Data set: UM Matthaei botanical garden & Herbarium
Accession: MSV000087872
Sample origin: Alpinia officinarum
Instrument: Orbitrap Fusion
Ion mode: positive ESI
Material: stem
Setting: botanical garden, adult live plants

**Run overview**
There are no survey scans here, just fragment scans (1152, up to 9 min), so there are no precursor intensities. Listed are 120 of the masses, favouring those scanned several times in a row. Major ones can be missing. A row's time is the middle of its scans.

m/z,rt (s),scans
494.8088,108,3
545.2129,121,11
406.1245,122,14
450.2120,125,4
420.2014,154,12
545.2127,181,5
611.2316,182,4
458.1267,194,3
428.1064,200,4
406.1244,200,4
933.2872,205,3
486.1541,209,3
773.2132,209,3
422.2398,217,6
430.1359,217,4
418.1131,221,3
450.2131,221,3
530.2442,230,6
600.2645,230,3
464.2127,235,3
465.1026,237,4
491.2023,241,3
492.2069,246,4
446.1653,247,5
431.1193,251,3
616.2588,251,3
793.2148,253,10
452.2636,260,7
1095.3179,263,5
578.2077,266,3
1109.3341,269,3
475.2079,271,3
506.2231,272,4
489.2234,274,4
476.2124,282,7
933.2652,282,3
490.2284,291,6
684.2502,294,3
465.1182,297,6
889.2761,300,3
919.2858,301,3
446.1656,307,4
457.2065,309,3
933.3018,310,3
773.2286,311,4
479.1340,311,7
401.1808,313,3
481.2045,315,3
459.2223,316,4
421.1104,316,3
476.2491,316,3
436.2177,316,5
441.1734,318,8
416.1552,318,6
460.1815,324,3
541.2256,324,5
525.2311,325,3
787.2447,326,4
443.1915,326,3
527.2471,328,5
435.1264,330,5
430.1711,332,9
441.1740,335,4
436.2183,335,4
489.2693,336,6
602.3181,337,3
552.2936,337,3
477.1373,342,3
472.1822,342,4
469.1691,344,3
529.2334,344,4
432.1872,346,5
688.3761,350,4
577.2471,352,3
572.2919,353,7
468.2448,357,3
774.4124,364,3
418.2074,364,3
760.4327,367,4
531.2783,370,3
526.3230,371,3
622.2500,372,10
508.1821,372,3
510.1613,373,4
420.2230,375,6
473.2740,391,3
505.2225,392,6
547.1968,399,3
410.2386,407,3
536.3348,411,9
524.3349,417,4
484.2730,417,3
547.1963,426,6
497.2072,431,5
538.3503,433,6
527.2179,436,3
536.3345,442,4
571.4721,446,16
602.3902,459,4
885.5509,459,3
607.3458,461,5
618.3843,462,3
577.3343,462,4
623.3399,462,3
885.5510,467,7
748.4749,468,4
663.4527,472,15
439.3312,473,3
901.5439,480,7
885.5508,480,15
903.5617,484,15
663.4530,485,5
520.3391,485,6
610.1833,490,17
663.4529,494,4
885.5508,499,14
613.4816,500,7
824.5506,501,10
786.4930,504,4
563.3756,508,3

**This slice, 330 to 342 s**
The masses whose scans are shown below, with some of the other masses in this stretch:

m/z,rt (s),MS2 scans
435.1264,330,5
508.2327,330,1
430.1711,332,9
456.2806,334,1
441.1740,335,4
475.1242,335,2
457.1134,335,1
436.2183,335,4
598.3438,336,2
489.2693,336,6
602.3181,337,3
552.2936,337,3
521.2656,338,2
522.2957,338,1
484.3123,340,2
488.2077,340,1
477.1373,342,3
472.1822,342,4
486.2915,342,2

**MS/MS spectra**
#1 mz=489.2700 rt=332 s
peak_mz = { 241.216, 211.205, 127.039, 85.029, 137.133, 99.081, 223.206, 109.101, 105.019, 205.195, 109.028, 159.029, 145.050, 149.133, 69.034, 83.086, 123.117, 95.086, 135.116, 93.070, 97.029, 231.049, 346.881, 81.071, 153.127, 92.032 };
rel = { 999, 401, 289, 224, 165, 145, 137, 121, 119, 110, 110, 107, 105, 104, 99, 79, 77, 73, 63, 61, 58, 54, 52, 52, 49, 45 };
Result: Tentative formulas, best first: C24H41O10+, score 0.36. Low-mass fragments fit 159.029 C6H7O5+, 149.133 C11H17+, 145.050 C6H9O4+, 137.133 C10H17+, 135.116 C10H15+, 127.039 C6H7O3+, 123.117 C9H15+, 109.101 C8H13+, 109.028 C6H5O2+, 105.019 C3H5O4+, 99.081 C6H11O+, 97.029 C5H5O2+, 93.070 C7H9+, 85.029 C4H5O2+, 83.086 C6H11+, 69.034 C4H5O+.

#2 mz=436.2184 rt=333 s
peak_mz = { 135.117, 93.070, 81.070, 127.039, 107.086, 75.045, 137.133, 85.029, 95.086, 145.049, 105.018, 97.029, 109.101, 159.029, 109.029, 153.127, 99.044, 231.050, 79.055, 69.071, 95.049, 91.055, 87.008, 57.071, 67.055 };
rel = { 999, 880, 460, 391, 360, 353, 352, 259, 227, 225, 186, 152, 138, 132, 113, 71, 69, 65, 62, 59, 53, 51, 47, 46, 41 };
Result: C19H34NO10+; most likely C19H30O10 as [M+NH4]+. No structure assigned.
Assigned peaks: 57.071 = C4H9+; 67.055 = C5H7+; 69.071 = C5H9+; 75.045 = C3H7O2+; 79.055 = C6H7+; 81.070 = C6H9+; 85.029 = C4H5O2+; 87.008 = C3H3O3+; 91.055 = C7H7+; 93.070 = C7H9+; 95.049 = C6H7O+; 95.086 = C7H11+; 97.029 = C5H5O2+; 99.044 = C5H7O2+; 105.018 = C3H5O4+; 107.086 = C8H11+; 109.029 = C6H5O2+; 109.101 = C8H13+; 127.039 = C6H7O3+; 135.117 = C10H15+; 137.133 = C10H17+; 145.049 = C6H9O4+; 153.127 = C10H17O+; 159.029 = C6H7O5+; 231.050 = C9H11O7+
Chance of each structure for C19H30O10 [M+NH4]+: CC(C)C1=CC(OC2OC(COC(=O)CC(=O)O)C(O)C(O)C2O)C(C)(O)CC1, p=0.11; CC(C)C1=C(OC2OC(COC(=O)CC(=O)O)C(O)C(O)C2O)CC(C)(O)CC1, p=0.04; other, p=0.85

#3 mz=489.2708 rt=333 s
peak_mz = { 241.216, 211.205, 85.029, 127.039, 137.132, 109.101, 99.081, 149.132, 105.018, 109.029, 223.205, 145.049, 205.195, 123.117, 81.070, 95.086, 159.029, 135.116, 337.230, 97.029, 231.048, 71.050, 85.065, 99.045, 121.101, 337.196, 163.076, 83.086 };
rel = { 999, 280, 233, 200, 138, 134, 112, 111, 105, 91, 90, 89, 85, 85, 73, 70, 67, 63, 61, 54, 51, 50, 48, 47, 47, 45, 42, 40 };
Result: Ion formula probably C28H38N2NaO4+. Another ion of the same compound would help confirm this.
Assigned peaks: 71.050 = C4H7O+; 81.070 = C6H9+; 83.086 = C6H11+; 85.029 = C4H5O2+; 85.065 = C5H9O+; 95.086 = C7H11+; 97.029 = C5H5O2+; 99.045 = C5H7O2+; 99.081 = C6H11O+; 105.018 = C3H5O4+; 109.029 = C6H5O2+; 109.101 = C8H13+; 121.101 = C9H13+; 123.117 = C9H15+; 127.039 = C6H7O3+; 135.116 = C10H15+; 137.132 = C10H17+; 145.049 = C6H9O4+; 149.132 = C11H17+; 163.076 = C10H11O2+; 205.195 = C15H25+; 211.205 = C14H27O+; 223.205 = C15H27O+; 241.216 = C15H29O2+; 337.196 = C26H25+

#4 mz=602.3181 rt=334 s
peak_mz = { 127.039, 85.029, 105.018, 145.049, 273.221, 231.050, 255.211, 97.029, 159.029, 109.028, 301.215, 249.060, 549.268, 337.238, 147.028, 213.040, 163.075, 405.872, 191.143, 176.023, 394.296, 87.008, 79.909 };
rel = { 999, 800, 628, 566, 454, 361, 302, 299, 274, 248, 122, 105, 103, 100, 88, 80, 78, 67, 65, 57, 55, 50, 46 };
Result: C29H48NO12+; most likely C29H44O12 as [M+NH4]+. No structure assigned.
Assigned peaks: 85.029 = C4H5O2+; 87.008 = C3H3O3+; 97.029 = C5H5O2+; 105.018 = C3H5O4+; 109.028 = C6H5O2+; 127.039 = C6H7O3+; 145.049 = C6H9O4+; 147.028 = C5H7O5+; 159.029 = C6H7O5+; 163.075 = C10H11O2+; 191.143 = C13H19O+; 213.040 = C9H9O6+; 231.050 = C9H11O7+; 249.060 = C9H13O8+; 255.211 = C19H27+; 273.221 = C19H29O+; 301.215 = C20H29O2+; 337.238 = C20H33O4+; 394.296 = C23H40NO4+; 549.268 = C29H41O10+ (loss of 2 H2O + NH3)

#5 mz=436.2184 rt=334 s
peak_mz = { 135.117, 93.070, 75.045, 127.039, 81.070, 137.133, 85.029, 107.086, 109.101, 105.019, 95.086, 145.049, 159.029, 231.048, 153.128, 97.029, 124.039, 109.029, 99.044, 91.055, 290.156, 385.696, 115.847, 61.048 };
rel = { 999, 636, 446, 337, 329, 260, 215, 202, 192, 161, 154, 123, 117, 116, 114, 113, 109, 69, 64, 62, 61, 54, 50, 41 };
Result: C19H34NO10+; most likely C19H30O10 as [M+NH4]+. No structure assigned.
Assigned peaks: 75.045 = C3H7O2+; 81.070 = C6H9+; 85.029 = C4H5O2+; 91.055 = C7H7+; 93.070 = C7H9+; 95.086 = C7H11+; 97.029 = C5H5O2+; 99.044 = C5H7O2+; 105.019 = C3H5O4+; 107.086 = C8H11+; 109.029 = C6H5O2+; 109.101 = C8H13+; 127.039 = C6H7O3+; 135.117 = C10H15+; 137.133 = C10H17+; 145.049 = C6H9O4+; 153.128 = C10H17O+; 159.029 = C6H7O5+
Chance of each structure for C19H30O10 [M+NH4]+: CC(C)C1=CC(OC2OC(COC(=O)CC(=O)O)C(O)C(O)C2O)C(C)(O)CC1, p=0.10; CC(C)C1=C(OC2OC(COC(=O)CC(=O)O)C(O)C(O)C2O)CC(C)(O)CC1, p=0.04; other, p=0.86

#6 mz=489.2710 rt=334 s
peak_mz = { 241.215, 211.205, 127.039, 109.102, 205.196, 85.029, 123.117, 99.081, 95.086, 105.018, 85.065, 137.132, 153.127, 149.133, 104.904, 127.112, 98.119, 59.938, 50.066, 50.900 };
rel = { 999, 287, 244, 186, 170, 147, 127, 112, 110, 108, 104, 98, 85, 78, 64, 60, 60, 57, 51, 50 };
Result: Ion formula probably C28H38N2NaO4+. Another ion of the same compound would help confirm this.
Assigned peaks: 85.029 = C4H5O2+; 85.065 = C5H9O+; 95.086 = C7H11+; 99.081 = C6H11O+; 105.018 = C3H5O4+; 109.102 = C8H13+; 123.117 = C9H15+; 127.039 = C6H7O3+; 127.112 = C8H15O+; 137.132 = C10H17+; 149.133 = C11H17+; 153.127 = C10H17O+; 205.196 = C15H25+; 211.205 = C14H27O+; 241.215 = C15H29O2+

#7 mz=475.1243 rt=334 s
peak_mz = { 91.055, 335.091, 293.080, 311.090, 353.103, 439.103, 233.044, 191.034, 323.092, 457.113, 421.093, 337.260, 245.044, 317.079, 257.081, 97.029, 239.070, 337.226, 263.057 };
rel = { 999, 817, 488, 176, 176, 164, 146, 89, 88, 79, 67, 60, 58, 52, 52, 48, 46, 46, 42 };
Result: Ion formula probably C23H23O11+.
Assigned peaks: 91.055 = C7H7+; 97.029 = C5H5O2+; 191.034 = C10H7O4+; 233.044 = C12H9O5+; 239.070 = C15H11O3+; 245.044 = C13H9O5+; 257.081 = C15H13O4+; 293.080 = C18H13O4+; 311.090 = C18H15O5+; 323.092 = C19H15O5+; 335.091 = C20H15O5+; 353.103 = C20H17O6+; 421.093 = C23H17O8+ (loss of 3 H2O); 439.103 = C23H19O9+ (loss of 2 H2O); 457.113 = C23H21O10+ (loss of H2O)

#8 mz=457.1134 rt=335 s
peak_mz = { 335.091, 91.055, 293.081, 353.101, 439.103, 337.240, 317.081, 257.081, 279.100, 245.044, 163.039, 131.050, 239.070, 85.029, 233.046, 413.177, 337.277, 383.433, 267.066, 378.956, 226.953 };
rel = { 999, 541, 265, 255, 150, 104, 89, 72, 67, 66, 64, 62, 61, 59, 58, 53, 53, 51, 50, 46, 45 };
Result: Ion formula probably C23H21O10+.
Assigned peaks: 85.029 = C4H5O2+; 91.055 = C7H7+; 131.050 = C9H7O+; 163.039 = C9H7O3+; 239.070 = C15H11O3+; 245.044 = C13H9O5+; 257.081 = C15H13O4+; 267.066 = C16H11O4+; 293.081 = C18H13O4+; 317.081 = C20H13O4+; 335.091 = C20H15O5+; 353.101 = C20H17O6+; 439.103 = C23H19O9+ (loss of H2O)

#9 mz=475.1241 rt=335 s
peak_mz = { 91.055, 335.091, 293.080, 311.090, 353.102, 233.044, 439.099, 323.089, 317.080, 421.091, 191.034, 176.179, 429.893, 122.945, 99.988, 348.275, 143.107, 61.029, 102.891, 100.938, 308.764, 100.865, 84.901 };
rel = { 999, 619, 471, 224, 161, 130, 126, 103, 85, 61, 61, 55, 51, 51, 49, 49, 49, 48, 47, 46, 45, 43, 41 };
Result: Ion formula probably C23H23O11+.
Assigned peaks: 61.029 = C2H5O2+; 91.055 = C7H7+; 143.107 = C8H15O2+; 191.034 = C10H7O4+; 233.044 = C12H9O5+; 293.080 = C18H13O4+; 311.090 = C18H15O5+; 317.080 = C20H13O4+; 335.091 = C20H15O5+; 353.102 = C20H17O6+; 421.091 = C23H17O8+ (loss of 3 H2O)

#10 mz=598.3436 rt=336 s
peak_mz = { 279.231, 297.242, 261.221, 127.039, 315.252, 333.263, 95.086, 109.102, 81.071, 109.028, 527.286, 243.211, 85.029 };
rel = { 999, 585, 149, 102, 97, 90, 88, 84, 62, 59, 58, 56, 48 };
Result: Tentative formulas, best first: C27H52NO13+, score 0.66. If right, neutral C27H48O13, [M+NH4]+. Under C27H52NO13+: fragments: 527.286 C27H43O10+, 333.263 C18H37O5+, 315.252 C18H35O4+, 297.242 C18H33O3+, 279.231 C18H31O2+, 261.221 C18H29O+, 243.211 C18H27+, 127.039 C6H7O3+, 109.102 C8H13+, 109.028 C6H5O2+, 95.086 C7H11+, 85.029 C4H5O2+, 81.071 C6H9+.

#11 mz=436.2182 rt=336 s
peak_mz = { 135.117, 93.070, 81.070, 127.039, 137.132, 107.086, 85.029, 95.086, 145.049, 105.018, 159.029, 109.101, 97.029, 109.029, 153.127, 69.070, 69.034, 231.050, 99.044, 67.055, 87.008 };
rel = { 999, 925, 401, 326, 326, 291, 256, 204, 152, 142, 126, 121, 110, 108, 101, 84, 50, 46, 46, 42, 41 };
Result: C19H34NO10+; most likely C19H30O10 as [M+NH4]+. No structure assigned.
Assigned peaks: 67.055 = C5H7+; 69.034 = C4H5O+; 69.070 = C5H9+; 81.070 = C6H9+; 85.029 = C4H5O2+; 87.008 = C3H3O3+; 93.070 = C7H9+; 95.086 = C7H11+; 97.029 = C5H5O2+; 99.044 = C5H7O2+; 105.018 = C3H5O4+; 107.086 = C8H11+; 109.029 = C6H5O2+; 109.101 = C8H13+; 127.039 = C6H7O3+; 135.117 = C10H15+; 137.132 = C10H17+; 145.049 = C6H9O4+; 153.127 = C10H17O+; 159.029 = C6H7O5+; 231.050 = C9H11O7+
Chance of each structure for C19H30O10 [M+NH4]+: CC(C)C1=CC(OC2OC(COC(=O)CC(=O)O)C(O)C(O)C2O)C(C)(O)CC1, p=0.11; CC(C)C1=C(OC2OC(COC(=O)CC(=O)O)C(O)C(O)C2O)CC(C)(O)CC1, p=0.04; other, p=0.85

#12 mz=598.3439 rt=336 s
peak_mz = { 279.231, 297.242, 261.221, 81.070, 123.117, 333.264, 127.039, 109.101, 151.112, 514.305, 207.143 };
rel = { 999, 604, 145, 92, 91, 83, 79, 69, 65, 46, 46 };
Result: Tentative formulas, best first: C27H52NO13+, score 0.47. Low-mass fragments fit 151.112 C10H15O+, 127.039 C6H7O3+, 123.117 C9H15+, 109.101 C8H13+, 81.070 C6H9+.

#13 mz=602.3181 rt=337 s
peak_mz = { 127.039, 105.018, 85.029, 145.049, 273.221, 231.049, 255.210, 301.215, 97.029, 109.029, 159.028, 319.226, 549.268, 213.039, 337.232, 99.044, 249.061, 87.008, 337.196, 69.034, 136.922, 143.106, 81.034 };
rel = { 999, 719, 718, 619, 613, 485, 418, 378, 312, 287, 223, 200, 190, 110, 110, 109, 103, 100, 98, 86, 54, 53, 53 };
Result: C29H48NO12+; most likely C29H44O12 as [M+NH4]+. No structure assigned.
Assigned peaks: 69.034 = C4H5O+; 81.034 = C5H5O+; 85.029 = C4H5O2+; 87.008 = C3H3O3+; 97.029 = C5H5O2+; 99.044 = C5H7O2+; 105.018 = C3H5O4+; 109.029 = C6H5O2+; 127.039 = C6H7O3+; 143.106 = C8H15O2+; 145.049 = C6H9O4+; 159.028 = C6H7O5+; 213.039 = C9H9O6+; 249.061 = C9H13O8+; 255.210 = C19H27+; 273.221 = C19H29O+; 301.215 = C20H29O2+; 319.226 = C20H31O3+; 549.268 = C29H41O10+ (loss of 2 H2O + NH3)

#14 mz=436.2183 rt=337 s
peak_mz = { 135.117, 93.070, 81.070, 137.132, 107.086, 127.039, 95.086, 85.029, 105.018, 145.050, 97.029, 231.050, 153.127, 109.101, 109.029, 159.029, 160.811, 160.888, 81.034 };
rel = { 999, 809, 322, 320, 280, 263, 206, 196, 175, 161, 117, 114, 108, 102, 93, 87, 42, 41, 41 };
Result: C19H34NO10+; most likely C19H30O10 as [M+NH4]+. No structure assigned.
Assigned peaks: 81.034 = C5H5O+; 81.070 = C6H9+; 85.029 = C4H5O2+; 93.070 = C7H9+; 95.086 = C7H11+; 97.029 = C5H5O2+; 105.018 = C3H5O4+; 107.086 = C8H11+; 109.029 = C6H5O2+; 109.101 = C8H13+; 127.039 = C6H7O3+; 135.117 = C10H15+; 137.132 = C10H17+; 145.050 = C6H9O4+; 153.127 = C10H17O+; 159.029 = C6H7O5+; 231.050 = C9H11O7+
Chance of each structure for C19H30O10 [M+NH4]+: CC(C)C1=CC(OC2OC(COC(=O)CC(=O)O)C(O)C(O)C2O)C(C)(O)CC1, p=0.11; CC(C)C1=C(OC2OC(COC(=O)CC(=O)O)C(O)C(O)C2O)CC(C)(O)CC1, p=0.04; other, p=0.85

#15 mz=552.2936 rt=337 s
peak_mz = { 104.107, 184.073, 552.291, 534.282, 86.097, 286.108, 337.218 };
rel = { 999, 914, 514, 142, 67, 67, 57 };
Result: Low-mass fragments fit 104.107 C5H14NO+, 86.097 C5H12N+.

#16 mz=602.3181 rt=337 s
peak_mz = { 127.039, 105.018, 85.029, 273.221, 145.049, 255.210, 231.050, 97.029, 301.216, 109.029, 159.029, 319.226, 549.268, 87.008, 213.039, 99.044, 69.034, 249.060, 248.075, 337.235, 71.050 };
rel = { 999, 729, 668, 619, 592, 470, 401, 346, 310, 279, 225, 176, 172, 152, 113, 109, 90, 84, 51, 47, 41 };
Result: C29H48NO12+; most likely C29H44O12 as [M+NH4]+. No structure assigned.
Assigned peaks: 69.034 = C4H5O+; 71.050 = C4H7O+; 85.029 = C4H5O2+; 87.008 = C3H3O3+; 97.029 = C5H5O2+; 99.044 = C5H7O2+; 105.018 = C3H5O4+; 109.029 = C6H5O2+; 127.039 = C6H7O3+; 145.049 = C6H9O4+; 159.029 = C6H7O5+; 213.039 = C9H9O6+; 231.050 = C9H11O7+; 248.075 = C9H14NO7+; 249.060 = C9H13O8+; 255.210 = C19H27+; 273.221 = C19H29O+; 301.216 = C20H29O2+; 319.226 = C20H31O3+; 549.268 = C29H41O10+ (loss of 2 H2O + NH3)

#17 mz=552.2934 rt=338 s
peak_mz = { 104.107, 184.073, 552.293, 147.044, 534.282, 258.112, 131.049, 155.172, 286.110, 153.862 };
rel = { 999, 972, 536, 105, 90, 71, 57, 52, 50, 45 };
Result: Tentative formulas, best first: C30H43NNaO7+, score 0.25. Low-mass fragments fit 104.107 C5H14NO+.

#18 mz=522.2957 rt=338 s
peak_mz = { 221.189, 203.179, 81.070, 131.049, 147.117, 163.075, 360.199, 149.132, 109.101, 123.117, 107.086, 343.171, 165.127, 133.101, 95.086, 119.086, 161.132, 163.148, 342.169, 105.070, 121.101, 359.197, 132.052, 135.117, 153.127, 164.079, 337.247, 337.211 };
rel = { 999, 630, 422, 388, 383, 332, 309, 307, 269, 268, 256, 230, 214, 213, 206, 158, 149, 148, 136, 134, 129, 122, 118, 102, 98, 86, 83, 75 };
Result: Tentative formulas, best first: C30H40N3O5+, score 0.39. Low-mass fragments fit 165.127 C11H17O+, 163.148 C12H19+, 161.132 C12H17+, 153.127 C10H17O+, 149.132 C11H17+, 147.117 C11H15+, 135.117 C10H15+, 133.101 C10H13+, 123.117 C9H15+, 121.101 C9H13+, 119.086 C9H11+, 109.101 C8H13+, 107.086 C8H11+, 105.070 C8H9+, 95.086 C7H11+, 81.070 C6H9+.

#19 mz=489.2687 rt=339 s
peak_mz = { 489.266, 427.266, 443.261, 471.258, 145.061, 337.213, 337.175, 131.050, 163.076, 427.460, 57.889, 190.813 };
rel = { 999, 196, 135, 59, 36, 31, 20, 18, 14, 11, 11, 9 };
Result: Precursor loses H2O to 471.258. Low-mass fragments fit 145.061 C5H9N2O3+.

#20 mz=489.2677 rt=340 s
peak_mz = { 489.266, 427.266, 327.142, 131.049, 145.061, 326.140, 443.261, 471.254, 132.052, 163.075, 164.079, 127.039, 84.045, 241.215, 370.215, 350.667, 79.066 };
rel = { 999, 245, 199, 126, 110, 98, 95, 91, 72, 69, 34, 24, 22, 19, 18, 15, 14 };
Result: Low-mass fragments fit 145.061 C5H9N2O3+, 127.039 C6H7O3+, 84.045 C4H6NO+.

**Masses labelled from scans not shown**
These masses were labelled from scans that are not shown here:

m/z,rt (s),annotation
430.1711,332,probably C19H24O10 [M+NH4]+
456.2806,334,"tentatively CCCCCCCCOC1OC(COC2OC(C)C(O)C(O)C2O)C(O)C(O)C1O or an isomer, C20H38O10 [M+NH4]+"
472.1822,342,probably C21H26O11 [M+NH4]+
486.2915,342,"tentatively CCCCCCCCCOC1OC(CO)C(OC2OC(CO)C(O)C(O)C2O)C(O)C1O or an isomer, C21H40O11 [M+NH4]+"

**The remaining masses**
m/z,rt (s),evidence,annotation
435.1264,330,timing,probably [M+Na]+ of the molecule that gives 430.1711 (C19H24O10)
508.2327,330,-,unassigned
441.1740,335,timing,probably [M+Na]+ of the molecule that gives 436.2183 (C19H30O10)
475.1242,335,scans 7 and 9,tentatively C23H23O11+
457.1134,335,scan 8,tentatively C23H21O10+
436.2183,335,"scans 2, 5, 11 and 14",probably C19H30O10 [M+NH4]+
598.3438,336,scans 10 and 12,unassigned
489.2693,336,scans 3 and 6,tentatively C28H38N2NaO4+
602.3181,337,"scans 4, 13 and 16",probably C29H44O12 [M+NH4]+
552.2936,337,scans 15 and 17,unassigned
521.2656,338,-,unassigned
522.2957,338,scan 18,unassigned
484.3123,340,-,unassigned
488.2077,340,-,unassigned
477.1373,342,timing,probably [M+Na]+ of the molecule that gives 472.1822 (C21H26O11)

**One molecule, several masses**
- At 332 s, 2 masses probably come from one molecule, C19H24O10: 430.1711 [M+NH4]+ and 435.1264 [M+Na]+.
- At 335 s, 2 masses probably come from one molecule, C19H30O10: 436.2183 [M+NH4]+ and 441.1740 [M+Na]+.
- At 342 s, 2 masses probably come from one molecule, C21H26O11: 472.1822 [M+NH4]+ and 477.1373 [M+Na]+.